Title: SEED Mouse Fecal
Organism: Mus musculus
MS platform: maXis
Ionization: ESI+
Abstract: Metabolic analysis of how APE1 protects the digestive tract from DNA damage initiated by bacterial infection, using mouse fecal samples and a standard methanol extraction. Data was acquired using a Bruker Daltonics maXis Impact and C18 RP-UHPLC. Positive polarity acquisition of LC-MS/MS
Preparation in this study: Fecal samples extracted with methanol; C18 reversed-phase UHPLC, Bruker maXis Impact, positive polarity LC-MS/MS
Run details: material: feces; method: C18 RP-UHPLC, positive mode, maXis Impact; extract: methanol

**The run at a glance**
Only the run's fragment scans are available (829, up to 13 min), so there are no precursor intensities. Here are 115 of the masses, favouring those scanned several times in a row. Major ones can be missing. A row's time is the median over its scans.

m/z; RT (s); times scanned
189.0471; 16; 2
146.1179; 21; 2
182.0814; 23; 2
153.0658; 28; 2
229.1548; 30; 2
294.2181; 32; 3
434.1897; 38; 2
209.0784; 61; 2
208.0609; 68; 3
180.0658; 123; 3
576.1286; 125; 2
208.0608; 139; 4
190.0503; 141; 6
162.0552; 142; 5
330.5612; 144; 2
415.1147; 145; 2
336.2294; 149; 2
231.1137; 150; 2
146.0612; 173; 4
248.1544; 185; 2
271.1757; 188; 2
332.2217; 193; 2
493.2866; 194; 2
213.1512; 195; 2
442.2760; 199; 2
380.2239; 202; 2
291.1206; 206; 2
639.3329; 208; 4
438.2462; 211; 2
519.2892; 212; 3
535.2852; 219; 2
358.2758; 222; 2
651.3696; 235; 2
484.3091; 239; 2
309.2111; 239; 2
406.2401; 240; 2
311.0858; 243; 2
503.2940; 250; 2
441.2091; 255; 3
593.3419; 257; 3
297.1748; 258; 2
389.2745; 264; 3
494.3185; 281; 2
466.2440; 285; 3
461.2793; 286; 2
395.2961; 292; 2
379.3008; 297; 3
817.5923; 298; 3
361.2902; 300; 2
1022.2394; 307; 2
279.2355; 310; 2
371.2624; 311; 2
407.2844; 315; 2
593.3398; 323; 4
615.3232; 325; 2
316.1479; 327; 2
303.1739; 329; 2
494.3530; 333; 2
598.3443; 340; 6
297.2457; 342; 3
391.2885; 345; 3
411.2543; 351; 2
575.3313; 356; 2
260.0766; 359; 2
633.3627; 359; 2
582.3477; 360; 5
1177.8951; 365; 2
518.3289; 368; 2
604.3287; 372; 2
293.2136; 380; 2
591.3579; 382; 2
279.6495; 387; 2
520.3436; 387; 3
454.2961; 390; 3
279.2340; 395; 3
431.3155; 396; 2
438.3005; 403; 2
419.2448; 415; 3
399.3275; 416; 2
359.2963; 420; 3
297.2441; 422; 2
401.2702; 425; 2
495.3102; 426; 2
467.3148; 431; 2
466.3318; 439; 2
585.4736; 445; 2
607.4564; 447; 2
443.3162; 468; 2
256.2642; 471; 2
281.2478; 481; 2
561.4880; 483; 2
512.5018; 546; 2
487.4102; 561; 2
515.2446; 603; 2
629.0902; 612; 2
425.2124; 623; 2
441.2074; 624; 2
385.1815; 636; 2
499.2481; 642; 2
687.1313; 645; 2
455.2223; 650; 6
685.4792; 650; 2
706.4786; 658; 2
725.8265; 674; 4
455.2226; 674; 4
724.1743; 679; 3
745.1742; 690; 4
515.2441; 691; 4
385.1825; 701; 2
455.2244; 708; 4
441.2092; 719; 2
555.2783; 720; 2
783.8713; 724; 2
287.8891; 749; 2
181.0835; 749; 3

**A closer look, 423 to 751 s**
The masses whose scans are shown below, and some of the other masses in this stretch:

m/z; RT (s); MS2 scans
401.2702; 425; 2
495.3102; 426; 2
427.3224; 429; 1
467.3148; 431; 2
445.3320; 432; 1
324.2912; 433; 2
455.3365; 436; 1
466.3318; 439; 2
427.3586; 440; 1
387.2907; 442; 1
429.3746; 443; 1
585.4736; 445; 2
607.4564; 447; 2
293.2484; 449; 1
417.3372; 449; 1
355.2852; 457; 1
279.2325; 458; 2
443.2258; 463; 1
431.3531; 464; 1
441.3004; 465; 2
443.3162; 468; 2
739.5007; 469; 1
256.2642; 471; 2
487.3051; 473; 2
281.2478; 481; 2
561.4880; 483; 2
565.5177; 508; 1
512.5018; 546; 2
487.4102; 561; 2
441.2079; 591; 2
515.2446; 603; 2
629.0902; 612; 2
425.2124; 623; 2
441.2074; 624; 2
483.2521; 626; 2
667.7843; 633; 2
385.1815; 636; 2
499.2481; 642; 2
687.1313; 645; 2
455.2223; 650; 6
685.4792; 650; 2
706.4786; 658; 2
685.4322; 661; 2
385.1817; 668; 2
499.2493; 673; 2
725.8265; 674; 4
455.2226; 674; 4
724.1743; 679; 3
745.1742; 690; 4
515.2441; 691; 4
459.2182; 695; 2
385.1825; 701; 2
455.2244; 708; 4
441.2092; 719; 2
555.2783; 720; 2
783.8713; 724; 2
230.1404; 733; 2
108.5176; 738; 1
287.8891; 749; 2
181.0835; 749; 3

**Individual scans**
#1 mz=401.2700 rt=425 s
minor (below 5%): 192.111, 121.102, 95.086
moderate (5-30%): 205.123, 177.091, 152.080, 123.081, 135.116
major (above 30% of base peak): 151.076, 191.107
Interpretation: [M+H]+ of C25H36O4; best candidate, uncertain: 11'-carboxy-gamma-tocotrienol, CC(=CCCC1(C)CCc2cc(O)c(C)c(C)c2O1)CCC=C(C)CCC(=O)O. Estimated probability 0.57. Likely class: Prenol lipids.
Possible structures for C25H36O4 [M+H]+ (probability): 11'-carboxy-gamma-tocotrienol, CC(=CCCC1(C)CCc2cc(O)c(C)c(C)c2O1)CCC=C(C)CCC(=O)O 0.57; none of these 0.43
Annotated peaks: 205.123: C13H17O2+; 191.107: C12H15O2+; 177.091: C11H13O2+; 151.076: C9H11O2+; 135.116: C10H15+; 123.081: C8H11O+

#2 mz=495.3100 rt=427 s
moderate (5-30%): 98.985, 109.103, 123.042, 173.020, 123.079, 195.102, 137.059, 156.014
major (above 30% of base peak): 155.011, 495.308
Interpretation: Tentatively the lipid LPG O-18:2 (C24H47O8P, [M+H]+). Estimated probability 0.55.
Annotated peaks: 495.308: C24H48O8P+ (precursor); 195.102: C11H15O3+; 173.020: C3H10O6P+; 155.011: C3H8O5P+; 137.059: C8H9O2+; 109.103: C8H13+; 98.985: H4O4P+

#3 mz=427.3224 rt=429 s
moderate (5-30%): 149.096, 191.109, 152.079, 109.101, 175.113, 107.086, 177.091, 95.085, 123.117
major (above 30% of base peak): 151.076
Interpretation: Composition C28H43O3+; not identified further. A better scan would help confirm this. Estimated probability 0.94.
Annotated peaks: 191.109: C12H15O2+; 177.091: C11H13O2+; 175.113: C12H15O+; 151.076: C9H11O2+; 149.096: C10H13O+; 123.117: C9H15+; 109.101: C8H13+; 107.086: C8H11+; 95.085: C7H11+

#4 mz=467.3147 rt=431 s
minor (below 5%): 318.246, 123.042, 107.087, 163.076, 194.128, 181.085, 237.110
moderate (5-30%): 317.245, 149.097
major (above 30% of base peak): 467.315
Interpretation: Likely formula C28H44O4 ([M+Na]+, ion C28H44NaO4+). This ion alone may not settle the call. Estimated probability 0.84.
Annotated peaks: 467.315: C28H44NaO4+ (precursor); 317.245: C19H34NaO2+; 237.110: C11H18NaO4+; 163.076: C10H11O2+; 149.097: C10H13O+; 123.042: C5H8NaO2+; 107.087: C8H11+

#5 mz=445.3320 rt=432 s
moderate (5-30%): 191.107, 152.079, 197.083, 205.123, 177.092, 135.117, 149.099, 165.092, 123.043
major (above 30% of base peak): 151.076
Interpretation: Comes out with scan 4, and the two masses fit one molecule, C28H44O4, as [M+Na]+ there and [M+H]+ here. So this ion is probably C28H45O4+.
Annotated peaks: 205.123: C13H17O2+; 197.083: C10H13O4+; 191.107: C12H15O2+; 177.092: C11H13O2+; 165.092: C10H13O2+; 151.076: C9H11O2+; 135.117: C10H15+; 123.043: C7H7O2+

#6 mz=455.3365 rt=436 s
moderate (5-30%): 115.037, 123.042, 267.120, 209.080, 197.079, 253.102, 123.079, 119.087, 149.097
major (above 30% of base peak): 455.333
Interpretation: Tentative composition C24H48NaO6+. A better scan would help confirm this. Estimated probability 0.77.
Annotated peaks: 455.333: C24H48NaO6+ (precursor); 197.079: C8H14NaO4+; 149.097: C10H13O+; 123.042: C5H8NaO2+; 119.087: C9H11+; 115.037: C3H8NaO3+

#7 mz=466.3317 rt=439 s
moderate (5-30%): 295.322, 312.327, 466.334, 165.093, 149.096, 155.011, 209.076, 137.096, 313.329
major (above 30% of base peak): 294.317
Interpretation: Tentatively the lipid LPE O-18:1 (C23H48NO6P, [M+H]+). Estimated probability 0.50.
Annotated peaks: 466.334: C23H49NO6P+ (precursor); 312.327: C20H42NO+; 294.317: C20H40N+; 165.093: C10H13O2+; 155.011: C3H8O5P+; 149.096: C10H13O+; 137.096: C9H13O+

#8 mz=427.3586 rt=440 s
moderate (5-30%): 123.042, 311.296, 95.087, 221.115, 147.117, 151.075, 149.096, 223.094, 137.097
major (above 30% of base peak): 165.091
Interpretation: Tentative composition C29H47O2+. Estimated probability 0.54.
Possible structures for C29H46O2 [M+H]+ (probability): Cholesta-3,5-dien-3-ol acetate, CC(=O)OC1=CC2=CCC3C(CCC4(C)C(C(C)CCCC(C)C)CCC34)C2(C)CC1 0.10; CC(C)=CCCC(C)=CCCC(C)CCCC1(C)CCc2c(C)c(O)c(C)c(C)c2O1 0.03; none of these 0.87
Annotated peaks: 311.296: C20H39O2+; 165.091: C10H13O2+; 151.075: C9H11O2+; 149.096: C10H13O+; 147.117: C11H15+; 137.097: C9H13O+; 95.087: C7H11+

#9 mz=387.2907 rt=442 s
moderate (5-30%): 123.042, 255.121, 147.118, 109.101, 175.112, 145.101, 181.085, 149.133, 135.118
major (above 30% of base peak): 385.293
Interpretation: Tentative composition C23H40NaO3+. This ion alone may not settle the call. Some main peaks are unassigned, so the spectrum may be mixed.

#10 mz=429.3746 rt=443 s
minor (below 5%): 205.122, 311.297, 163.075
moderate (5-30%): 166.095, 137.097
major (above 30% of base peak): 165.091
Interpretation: Likely formula C29H48O2 ([M+H]+, ion C29H49O2+). Estimated probability 0.84.
Possible structures for C29H48O2 [M+H]+ (probability): Cc1c(C)c2c(c(C)c1O)CCC(C)(C=CCC(C)CCCC(C)CCCC(C)C)O2 0.19; Cc1c(C)c2c(c(C)c1O)CCC(C)(CCCC(C)CCCC(C)CCC1CC1C)O2 0.05; C=C(C)C(CCC(C)CCCC(C)C)CCC1(C)CCc2c(C)c(O)c(C)c(C)c2O1 0.04; CCCCCCCCCCCCCC=CCC1(C)CCc2c(C)c(O)c(C)c(C)c2O1 0.03; none of these 0.69
Annotated peaks: 165.091: C10H13O2+; 137.097: C9H13O+

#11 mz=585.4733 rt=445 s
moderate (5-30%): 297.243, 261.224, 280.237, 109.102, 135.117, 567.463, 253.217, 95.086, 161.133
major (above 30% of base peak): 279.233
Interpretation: Tentative composition C34H65O7+.
Annotated peaks: 567.463: C34H63O6+ (loss of H2O); 297.243: C18H33O3+; 279.233: C18H31O2+; 261.224: C18H29O+; 253.217: C16H29O2+; 161.133: C12H17+; 135.117: C10H15+; 109.102: C8H13+; 95.086: C7H11+

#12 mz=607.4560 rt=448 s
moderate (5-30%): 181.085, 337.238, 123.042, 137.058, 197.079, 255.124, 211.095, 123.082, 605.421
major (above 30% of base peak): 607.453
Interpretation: Tentative composition C34H64NaO7+. A better scan would help confirm this. Estimated probability 0.72.
Annotated peaks: 607.453: C34H64NaO7+ (precursor); 197.079: C8H14NaO4+; 137.058: C6H10NaO2+; 123.082: C8H11O+; 123.042: C5H8NaO2+

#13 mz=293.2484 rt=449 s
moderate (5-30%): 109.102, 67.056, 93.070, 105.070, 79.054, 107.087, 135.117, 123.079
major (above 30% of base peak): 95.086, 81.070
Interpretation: Tentatively the lipid FA 18:3 methyl ester (C19H32O2, [M+H]+). Estimated probability 0.80.
Annotated peaks: 135.117: C10H15+; 123.079: C8H11O+; 109.102: C8H13+; 107.087: C8H11+; 105.070: C8H9+; 95.086: C7H11+; 93.070: C7H9+; 81.070: C6H9+; 79.054: C6H7+; 67.056: C5H7+

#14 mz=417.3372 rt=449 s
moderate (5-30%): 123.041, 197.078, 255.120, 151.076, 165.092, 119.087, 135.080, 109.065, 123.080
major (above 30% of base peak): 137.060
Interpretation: Composition C27H45O3+; not identified further. A better scan would help confirm this. Estimated probability 0.97.
Possible structures for C27H44O3 [M+H]+ (probability): Secalciferol, C=C1CCC(O)CC1=CC=C1CCCC2(C)C1CCC2C(C)CCC(O)C(C)(C)O 0.10; none of these 0.90
Annotated peaks: 165.092: C10H13O2+; 151.076: C9H11O2+; 137.060: C8H9O2+; 135.080: C9H11O+; 123.080: C8H11O+; 119.087: C9H11+; 109.065: C7H9O+

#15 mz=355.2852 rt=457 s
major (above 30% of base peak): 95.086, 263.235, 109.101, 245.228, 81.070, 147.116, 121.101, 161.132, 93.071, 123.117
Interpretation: Likely formula C21H38O4 ([M+H]+, ion C21H39O4+). Estimated probability 0.93.
Annotated peaks: 263.235: C18H31O+ (loss of C3H8O3); 245.228: C18H29+; 161.132: C12H17+; 147.116: C11H15+; 123.117: C9H15+; 121.101: C9H13+; 109.101: C8H13+; 95.086: C7H11+; 93.071: C7H9+; 81.070: C6H9+

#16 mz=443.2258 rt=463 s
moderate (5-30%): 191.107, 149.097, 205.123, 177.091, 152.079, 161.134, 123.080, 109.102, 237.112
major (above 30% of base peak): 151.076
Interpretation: Tentative formulas, best first: C17H35N2O11+ 0.08. By mass alone: 109.102 C8H13+.

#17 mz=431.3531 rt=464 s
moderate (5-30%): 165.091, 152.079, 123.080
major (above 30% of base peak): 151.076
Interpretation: Likely formula C28H46O3 ([M+H]+, ion C28H47O3+). Estimated probability 0.80.
Possible structures for C28H46O3 [M+H]+ (probability): Cc1c(O)cc2c(c1C)OC(C)(C(=O)CCC(C)CCCC(C)CCCC(C)C)CC2 (in silico) 0.08; Cc1c(O)cc2c(c1C)OC(C)(CCCC(C)CCCC(C)CCCC(C)C)CC2=O 0.04; none of these 0.88
Annotated peaks: 165.091: C10H13O2+; 151.076: C9H11O2+; 123.080: C8H11O+

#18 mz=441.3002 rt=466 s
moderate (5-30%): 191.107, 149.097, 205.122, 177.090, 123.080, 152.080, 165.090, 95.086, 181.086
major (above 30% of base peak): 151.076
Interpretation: Composition C28H41O4+; not identified further. Estimated probability 0.99. Likely class: Prenol lipids.
Possible structures for C28H40O4 [M+H]+ (probability): 13'-carboxy-gamma-tocotrienol, CC(=CCCC(C)=CCCC1(C)CCc2cc(O)c(C)c(C)c2O1)CCC=C(C)C(=O)O 0.32; CC(=CCCC(C)=CCCC1(C)CCc2c(C)c(O)cc(C)c2O1)CCC=C(C)C(=O)O 0.05; none of these 0.63
Annotated peaks: 205.122: C13H17O2+; 191.107: C12H15O2+; 181.086: C10H13O3+; 177.090: C11H13O2+; 165.090: C10H13O2+; 151.076: C9H11O2+; 149.097: C10H13O+; 123.080: C8H11O+; 95.086: C7H11+

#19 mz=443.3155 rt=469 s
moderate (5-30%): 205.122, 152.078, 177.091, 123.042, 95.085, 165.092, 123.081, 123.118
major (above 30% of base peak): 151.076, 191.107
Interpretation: [M+H]+ of C28H42O4; a weak lead is CC(=CCCC1(C)CCc2c(C)c(O)cc(C)c2O1)CCC=C(C)CCCC(C)C(=O)O or something close to it. Estimated probability 0.51. Likely class: Prenol lipids.
Possible structures for C28H42O4 [M+H]+ (probability): CC(=CCCC1(C)CCc2c(C)c(O)cc(C)c2O1)CCC=C(C)CCCC(C)C(=O)O 0.08; COc1cc(C)c2c(c1)CCC(C)(CCC=C(C)CCC=C(C)CCCC(C)C(=O)O)O2 0.08; CC(=CCCC1(C)CCc2cc(O)c(C)c(C)c2O1)CCC=C(C)CCCC(C)C(=O)O (in silico) 0.07; COC(=O)C(C)CCCC(C)=CCCC(C)=CCCC1(C)CCc2cc(O)cc(C)c2O1 0.04; none of these 0.73
Annotated peaks: 205.122: C13H17O2+; 191.107: C12H15O2+; 177.091: C11H13O2+; 165.092: C10H13O2+; 151.076: C9H11O2+; 123.118: C9H15+; 123.081: C8H11O+; 95.085: C7H11+

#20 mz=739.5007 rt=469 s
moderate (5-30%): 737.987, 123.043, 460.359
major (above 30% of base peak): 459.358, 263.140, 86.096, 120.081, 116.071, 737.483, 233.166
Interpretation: Likely formula C42H66N4O7 ([M+H]+, ion C42H67N4O7+). Estimated probability 0.93. Likely class: Carboxylic acids and derivatives.
Annotated peaks: 263.140: C14H19N2O3+; 233.166: C14H21N2O+; 120.081: C8H10N+; 116.071: C5H10NO2+; 86.096: C5H12N+

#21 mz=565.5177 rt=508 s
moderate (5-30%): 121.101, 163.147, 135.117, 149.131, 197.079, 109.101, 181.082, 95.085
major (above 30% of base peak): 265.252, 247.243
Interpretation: Composition C36H69O4+; not identified further. Estimated probability 1.00.
Annotated peaks: 265.252: C18H33O+; 247.243: C18H31+; 163.147: C12H19+; 135.117: C10H15+; 121.101: C9H13+; 109.101: C8H13+; 95.085: C7H11+

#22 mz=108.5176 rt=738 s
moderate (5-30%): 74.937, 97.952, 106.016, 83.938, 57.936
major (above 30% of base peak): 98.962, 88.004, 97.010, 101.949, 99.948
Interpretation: Likely inorganic or metal-containing ion. Estimated probability 0.80.

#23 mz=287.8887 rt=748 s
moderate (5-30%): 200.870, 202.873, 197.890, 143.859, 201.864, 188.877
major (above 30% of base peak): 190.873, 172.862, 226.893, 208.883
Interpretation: Likely inorganic or metal-containing ion. Estimated probability 0.80.

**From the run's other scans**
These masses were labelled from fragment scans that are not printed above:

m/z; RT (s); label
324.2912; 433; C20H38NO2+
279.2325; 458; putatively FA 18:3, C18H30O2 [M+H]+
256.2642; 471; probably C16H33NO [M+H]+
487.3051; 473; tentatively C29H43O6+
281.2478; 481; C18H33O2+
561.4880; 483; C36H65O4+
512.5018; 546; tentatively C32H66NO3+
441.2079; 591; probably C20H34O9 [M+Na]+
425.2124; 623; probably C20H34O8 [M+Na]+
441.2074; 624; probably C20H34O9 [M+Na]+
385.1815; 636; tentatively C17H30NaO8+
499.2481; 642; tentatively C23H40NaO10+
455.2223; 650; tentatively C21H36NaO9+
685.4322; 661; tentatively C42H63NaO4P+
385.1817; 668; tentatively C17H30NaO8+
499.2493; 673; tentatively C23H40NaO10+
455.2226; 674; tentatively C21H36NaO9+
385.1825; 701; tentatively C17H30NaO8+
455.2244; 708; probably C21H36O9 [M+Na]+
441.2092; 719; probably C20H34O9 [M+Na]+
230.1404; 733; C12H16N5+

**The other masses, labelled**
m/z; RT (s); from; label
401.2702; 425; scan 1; tentatively 11'-carboxy-gamma-tocotrienol, C25H36O4 [M+H]+
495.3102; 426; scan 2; tentatively LPG O-18:2, C24H47O8P [M+H]+
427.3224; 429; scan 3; probably C28H43O3+
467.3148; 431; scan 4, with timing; probably [M+Na]+ of the molecule that gives 445.3320 (C28H44O4)
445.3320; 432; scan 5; probably C28H44O4 [M+H]+
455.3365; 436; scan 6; tentatively C24H48NaO6+
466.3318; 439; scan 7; tentatively LPE O-18:1, C23H48NO6P [M+H]+
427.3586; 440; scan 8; tentatively C29H47O2+
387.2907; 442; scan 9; tentatively C23H40NaO3+ (the spectrum may be mixed)
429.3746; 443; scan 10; probably C29H48O2 [M+H]+
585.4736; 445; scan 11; tentatively C34H65O7+
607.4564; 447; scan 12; tentatively C34H64NaO7+
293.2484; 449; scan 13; tentatively FA 18:3 methyl ester, C19H32O2 [M+H]+
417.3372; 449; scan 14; probably C27H45O3+
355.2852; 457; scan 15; probably C21H38O4 [M+H]+
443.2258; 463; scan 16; unassigned
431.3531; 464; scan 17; probably C28H46O3 [M+H]+
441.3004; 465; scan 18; C28H41O4+
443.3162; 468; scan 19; tentatively CC(=CCCC1(C)CCc2c(C)c(O)cc(C)c2O1)CCC=C(C)CCCC(C)C(=O)O or an isomer, C28H42O4 [M+H]+
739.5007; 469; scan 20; probably C42H66N4O7 [M+H]+
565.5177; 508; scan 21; C36H69O4+
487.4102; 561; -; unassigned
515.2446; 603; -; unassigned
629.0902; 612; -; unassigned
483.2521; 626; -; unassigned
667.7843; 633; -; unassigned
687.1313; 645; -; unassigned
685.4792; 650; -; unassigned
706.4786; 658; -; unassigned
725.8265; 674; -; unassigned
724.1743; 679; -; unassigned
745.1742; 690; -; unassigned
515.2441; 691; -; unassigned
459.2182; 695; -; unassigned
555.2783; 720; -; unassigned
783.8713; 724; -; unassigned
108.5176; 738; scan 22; probably an inorganic or metal-containing ion
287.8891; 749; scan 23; probably an inorganic or metal-containing ion
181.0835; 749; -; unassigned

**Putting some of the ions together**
- At 432 s, 2 masses probably come from one molecule, C28H44O4: 445.3320 [M+H]+ and 467.3148 [M+Na]+.